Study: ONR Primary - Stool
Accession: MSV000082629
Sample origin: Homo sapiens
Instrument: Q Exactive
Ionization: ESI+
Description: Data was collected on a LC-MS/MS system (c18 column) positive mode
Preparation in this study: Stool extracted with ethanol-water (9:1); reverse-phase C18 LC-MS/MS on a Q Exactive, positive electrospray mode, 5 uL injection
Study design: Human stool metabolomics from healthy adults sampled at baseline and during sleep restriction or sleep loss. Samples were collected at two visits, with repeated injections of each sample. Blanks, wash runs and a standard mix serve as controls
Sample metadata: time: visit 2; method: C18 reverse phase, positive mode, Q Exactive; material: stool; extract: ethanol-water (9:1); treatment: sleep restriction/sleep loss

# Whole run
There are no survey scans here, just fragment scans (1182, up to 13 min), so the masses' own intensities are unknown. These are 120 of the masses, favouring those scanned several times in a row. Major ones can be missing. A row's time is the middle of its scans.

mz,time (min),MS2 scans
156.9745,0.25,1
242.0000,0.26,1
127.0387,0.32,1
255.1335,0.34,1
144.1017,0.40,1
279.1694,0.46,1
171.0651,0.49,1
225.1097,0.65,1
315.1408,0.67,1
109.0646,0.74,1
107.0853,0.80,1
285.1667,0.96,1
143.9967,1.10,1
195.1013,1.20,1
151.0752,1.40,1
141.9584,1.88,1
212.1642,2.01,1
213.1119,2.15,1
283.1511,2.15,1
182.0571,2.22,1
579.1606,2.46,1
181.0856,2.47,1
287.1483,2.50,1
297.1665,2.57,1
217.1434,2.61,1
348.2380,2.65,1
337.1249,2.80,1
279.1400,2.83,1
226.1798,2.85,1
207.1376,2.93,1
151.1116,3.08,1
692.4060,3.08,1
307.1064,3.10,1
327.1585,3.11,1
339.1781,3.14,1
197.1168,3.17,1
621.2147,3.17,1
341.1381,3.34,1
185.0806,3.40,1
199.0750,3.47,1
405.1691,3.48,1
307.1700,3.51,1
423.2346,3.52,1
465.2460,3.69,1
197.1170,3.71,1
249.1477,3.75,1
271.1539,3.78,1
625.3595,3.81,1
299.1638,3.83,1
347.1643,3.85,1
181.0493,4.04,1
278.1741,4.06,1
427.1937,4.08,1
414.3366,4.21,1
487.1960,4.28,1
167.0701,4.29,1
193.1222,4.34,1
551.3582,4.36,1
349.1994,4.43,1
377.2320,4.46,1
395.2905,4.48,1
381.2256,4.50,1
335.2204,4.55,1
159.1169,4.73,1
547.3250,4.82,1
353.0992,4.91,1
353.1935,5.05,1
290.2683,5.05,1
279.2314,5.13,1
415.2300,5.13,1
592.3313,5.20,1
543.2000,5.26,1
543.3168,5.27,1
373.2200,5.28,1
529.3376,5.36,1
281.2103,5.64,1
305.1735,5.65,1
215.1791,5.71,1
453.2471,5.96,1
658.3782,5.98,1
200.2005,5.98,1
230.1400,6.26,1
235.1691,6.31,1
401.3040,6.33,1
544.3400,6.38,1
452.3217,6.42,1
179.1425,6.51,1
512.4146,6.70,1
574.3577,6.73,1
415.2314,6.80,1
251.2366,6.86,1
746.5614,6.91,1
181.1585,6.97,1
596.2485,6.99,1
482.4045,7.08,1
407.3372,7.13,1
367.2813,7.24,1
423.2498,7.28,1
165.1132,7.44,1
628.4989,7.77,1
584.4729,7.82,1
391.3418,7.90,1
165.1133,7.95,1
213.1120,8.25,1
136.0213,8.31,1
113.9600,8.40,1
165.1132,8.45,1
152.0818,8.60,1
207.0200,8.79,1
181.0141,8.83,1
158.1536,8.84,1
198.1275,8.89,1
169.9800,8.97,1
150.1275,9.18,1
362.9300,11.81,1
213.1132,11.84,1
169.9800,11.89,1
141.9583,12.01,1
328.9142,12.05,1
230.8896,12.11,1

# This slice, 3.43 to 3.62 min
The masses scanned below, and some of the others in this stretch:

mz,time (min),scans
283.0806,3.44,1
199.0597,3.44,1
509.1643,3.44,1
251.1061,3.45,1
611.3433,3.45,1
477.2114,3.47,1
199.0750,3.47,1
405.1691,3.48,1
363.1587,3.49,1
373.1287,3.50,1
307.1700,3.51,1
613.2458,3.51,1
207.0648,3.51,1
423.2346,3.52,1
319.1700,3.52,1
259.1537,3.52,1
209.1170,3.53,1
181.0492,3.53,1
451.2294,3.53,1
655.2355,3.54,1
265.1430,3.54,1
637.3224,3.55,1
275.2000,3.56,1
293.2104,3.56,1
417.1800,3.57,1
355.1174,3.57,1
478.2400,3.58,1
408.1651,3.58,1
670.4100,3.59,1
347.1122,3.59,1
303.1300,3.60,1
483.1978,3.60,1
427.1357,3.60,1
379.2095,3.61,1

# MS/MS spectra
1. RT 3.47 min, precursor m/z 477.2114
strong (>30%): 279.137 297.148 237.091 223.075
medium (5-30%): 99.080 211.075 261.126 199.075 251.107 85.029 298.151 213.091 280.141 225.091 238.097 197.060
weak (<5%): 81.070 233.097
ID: C25H33O9+; most likely C25H32O9 as [M+H]+. No structure assigned. (p = 1.00)

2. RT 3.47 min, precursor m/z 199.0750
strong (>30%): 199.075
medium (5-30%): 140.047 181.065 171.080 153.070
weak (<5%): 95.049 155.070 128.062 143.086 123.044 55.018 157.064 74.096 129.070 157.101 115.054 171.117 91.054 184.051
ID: Neutral losses: H2O to 181.065, CO to 171.080, C2H2O to 157.064, CH2O2 to 153.070. Best ion formula, uncertain: C13H11O2+. The call may need more than this one scan. (p = 0.84)

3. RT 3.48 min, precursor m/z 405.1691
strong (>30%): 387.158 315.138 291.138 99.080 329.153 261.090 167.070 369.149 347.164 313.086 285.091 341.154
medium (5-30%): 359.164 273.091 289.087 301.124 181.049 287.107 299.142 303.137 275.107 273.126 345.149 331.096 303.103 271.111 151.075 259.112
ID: The ion is C25H25O5+. (p = 1.00)

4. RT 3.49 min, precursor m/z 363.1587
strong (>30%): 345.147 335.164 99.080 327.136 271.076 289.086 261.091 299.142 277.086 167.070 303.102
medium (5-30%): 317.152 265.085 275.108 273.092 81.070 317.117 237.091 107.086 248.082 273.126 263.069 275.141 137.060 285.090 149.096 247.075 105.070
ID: Best ion formula, uncertain: C23H23O4+. (p = 0.76)

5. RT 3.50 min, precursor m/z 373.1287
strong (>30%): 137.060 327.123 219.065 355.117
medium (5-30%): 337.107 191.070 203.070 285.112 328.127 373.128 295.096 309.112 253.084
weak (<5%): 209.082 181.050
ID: Neutral losses: 2 H2O to 337.107, CH2O2 to 327.123. C20H21O7+; most likely C20H20O7 as [M+H]+. No structure assigned. (p = 0.85)

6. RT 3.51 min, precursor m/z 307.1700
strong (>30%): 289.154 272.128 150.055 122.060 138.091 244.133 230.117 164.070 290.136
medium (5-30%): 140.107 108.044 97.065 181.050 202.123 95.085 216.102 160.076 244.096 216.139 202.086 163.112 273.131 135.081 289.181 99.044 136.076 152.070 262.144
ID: Small ions: 163.112 C11H15O+, 140.107 C8H14NO+, 135.081 C9H11O+, 97.065 C6H9O+, 95.085 C7H11+.

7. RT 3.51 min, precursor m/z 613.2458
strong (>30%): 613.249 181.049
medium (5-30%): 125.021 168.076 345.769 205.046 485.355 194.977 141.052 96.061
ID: Tentative formulas, best first: C27H42NaO14+ 0.75. If right, neutral C27H42O14, [M+Na]+.

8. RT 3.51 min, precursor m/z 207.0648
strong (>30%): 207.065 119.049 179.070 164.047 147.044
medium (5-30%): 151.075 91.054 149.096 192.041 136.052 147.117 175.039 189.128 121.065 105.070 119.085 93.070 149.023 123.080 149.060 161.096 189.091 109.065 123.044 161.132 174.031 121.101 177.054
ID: The ion is C11H11O4+. (p = 1.00)

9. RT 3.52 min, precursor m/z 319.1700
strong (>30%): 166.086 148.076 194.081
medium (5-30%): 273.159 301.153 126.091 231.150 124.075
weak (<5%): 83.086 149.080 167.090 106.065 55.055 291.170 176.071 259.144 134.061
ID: Small ions: 126.091 C7H12NO+, 124.075 C7H10NO+.

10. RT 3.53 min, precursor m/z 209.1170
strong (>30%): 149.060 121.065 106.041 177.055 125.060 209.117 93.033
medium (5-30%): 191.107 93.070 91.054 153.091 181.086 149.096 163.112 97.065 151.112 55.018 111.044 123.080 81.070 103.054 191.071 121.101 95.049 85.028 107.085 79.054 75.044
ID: The ion is C12H17O3+. (p = 0.99)

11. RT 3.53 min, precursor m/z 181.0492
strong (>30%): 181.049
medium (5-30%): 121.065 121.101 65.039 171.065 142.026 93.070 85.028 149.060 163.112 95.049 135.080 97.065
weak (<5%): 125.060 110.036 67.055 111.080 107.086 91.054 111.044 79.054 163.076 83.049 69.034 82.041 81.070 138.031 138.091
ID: Neutral losses: C3H2O3 to 95.049. Small ions: 121.065 C8H9O+, 95.049 C6H7O+, 93.070 C7H9+, 85.028 C4H5O2+, 65.039 C5H5+.

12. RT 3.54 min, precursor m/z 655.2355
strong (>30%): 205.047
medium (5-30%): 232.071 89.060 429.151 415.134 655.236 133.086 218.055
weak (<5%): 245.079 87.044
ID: C32H40NaO13+; most likely C32H40O13 as [M+Na]+. No structure assigned. (p = 0.96).
Candidates for C32H40O13 [M+Na]+, with the chance of each: COc1cc(C(O)C(CO)Oc2c(OC)cc(C(O)C(CO)Oc3c(OC)cc(C=CCO)cc3OC)cc2OC)ccc1O (in silico): 8% | COc1cc(C(O)C(CO)Oc2c(OC)cc(C=CCO)cc2OC)ccc1OC(CO)C(O)c1cc(OC)c(O)c(OC)c1 (in silico): 3% | something else: 89%

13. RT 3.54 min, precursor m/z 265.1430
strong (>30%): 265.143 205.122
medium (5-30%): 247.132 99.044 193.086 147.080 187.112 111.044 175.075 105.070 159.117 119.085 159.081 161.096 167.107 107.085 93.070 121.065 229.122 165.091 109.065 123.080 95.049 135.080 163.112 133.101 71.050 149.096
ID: The ion is C15H21O4+. (p = 1.00).
Candidates, with the chance of each: artemisinin, CC1CCC2C(C)C(=O)OC3OC4(C)CCC1C32OO4 as [M+H-H2O]+: 8% | 3-Deoxy-11,13-dihydroisosecotanapartholide, CC(=O)CCC1C(C)C(=O)OC1C1=C(C)CCC1=O as [M+H]+: 3% | something else: 89%

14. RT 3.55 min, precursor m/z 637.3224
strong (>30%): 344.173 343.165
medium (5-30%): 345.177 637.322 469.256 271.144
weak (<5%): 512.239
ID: Best ion formula, uncertain: C34H45N4O8+. This ion alone may not settle the call. (p = 0.73)

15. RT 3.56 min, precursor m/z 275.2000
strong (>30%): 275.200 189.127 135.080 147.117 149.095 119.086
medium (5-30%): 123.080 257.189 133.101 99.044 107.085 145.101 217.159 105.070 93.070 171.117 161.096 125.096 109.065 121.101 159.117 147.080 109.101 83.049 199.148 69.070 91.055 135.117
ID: The ion is C18H27O2+. (p = 1.00)

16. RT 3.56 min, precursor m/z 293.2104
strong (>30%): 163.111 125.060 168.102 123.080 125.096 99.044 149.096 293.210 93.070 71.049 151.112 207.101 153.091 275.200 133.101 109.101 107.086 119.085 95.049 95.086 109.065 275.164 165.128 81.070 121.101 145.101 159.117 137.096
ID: C18H29O3+; most likely C18H28O3 as [M+H]+. No structure assigned. (p = 0.91)

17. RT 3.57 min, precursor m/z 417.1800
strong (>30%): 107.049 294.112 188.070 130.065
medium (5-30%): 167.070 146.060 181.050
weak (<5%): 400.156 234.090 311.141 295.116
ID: C25H25N2O4+; most likely C25H24N2O4 as [M+H]+. No structure assigned. This scan alone may not settle the call. (p = 0.91)

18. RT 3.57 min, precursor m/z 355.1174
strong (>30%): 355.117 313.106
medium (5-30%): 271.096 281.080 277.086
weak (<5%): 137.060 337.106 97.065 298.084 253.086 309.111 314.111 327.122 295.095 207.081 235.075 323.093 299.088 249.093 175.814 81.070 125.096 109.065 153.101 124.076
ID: The ion is C20H19O6+. (p = 1.00)

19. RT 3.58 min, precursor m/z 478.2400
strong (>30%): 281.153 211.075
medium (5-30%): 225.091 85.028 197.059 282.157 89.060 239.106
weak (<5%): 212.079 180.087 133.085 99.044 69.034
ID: Small ions: 89.060 C4H9O2+, 85.028 C4H5O2+.

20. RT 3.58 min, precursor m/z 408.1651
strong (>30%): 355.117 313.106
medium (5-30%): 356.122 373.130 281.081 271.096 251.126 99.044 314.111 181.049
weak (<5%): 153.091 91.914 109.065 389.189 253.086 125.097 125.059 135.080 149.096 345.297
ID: Neutral losses: H2O + NH3 to 373.130. Tentatively COc1cc(CCC(=O)O)cc(-c2cc(CCC(=O)O)cc(OC)c2O)c1O (C20H22O8, [M+NH4]+). (p = 0.61).
Candidates for C20H22O8 [M+NH4]+, with the chance of each: COc1cc(CCC(=O)O)cc(-c2cc(CCC(=O)O)cc(OC)c2O)c1O: 61% | something else: 39%

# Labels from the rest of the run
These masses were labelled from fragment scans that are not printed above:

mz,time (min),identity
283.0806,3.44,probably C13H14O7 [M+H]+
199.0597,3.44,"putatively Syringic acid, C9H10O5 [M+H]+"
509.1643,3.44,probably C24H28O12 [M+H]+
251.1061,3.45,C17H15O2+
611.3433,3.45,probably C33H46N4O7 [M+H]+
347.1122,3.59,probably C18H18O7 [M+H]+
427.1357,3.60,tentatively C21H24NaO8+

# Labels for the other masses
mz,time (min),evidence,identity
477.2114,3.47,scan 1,probably C25H32O9 [M+H]+
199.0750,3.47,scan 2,tentatively C13H11O2+
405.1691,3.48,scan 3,C25H25O5+
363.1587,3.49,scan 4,tentatively C23H23O4+
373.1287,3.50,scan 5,probably C20H20O7 [M+H]+
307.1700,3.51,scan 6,unlabelled
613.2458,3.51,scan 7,unlabelled
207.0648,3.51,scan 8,C11H11O4+
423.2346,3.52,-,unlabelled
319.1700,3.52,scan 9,unlabelled
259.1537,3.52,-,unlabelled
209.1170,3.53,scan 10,C12H17O3+
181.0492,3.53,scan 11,unlabelled
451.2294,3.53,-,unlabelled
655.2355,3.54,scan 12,probably C32H40O13 [M+Na]+
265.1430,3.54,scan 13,C15H21O4+
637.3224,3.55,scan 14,tentatively C34H45N4O8+
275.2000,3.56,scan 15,C18H27O2+
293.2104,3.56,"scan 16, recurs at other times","probably C18H28O3 [M+H]+ (perhaps background, or a peak's tail)"
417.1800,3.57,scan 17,probably C25H24N2O4 [M+H]+
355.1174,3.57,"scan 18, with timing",probably [M+H-2H2O]+ of the molecule that gives 408.1651 (C20H22O8)
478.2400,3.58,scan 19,unlabelled
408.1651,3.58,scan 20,"tentatively COc1cc(CCC(=O)O)cc(-c2cc(CCC(=O)O)cc(OC)c2O)c1O, C20H22O8 [M+NH4]+"
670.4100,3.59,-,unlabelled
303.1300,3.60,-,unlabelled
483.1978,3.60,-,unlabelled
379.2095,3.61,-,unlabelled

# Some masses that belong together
- At 3.58 min, 2 masses probably come from one molecule, tentatively COc1cc(CCC(=O)O)cc(-c2cc(CCC(=O)O)cc(OC)c2O)c1O (C20H22O8): 408.1651 [M+NH4]+ and 355.1174 [M+H-2H2O]+.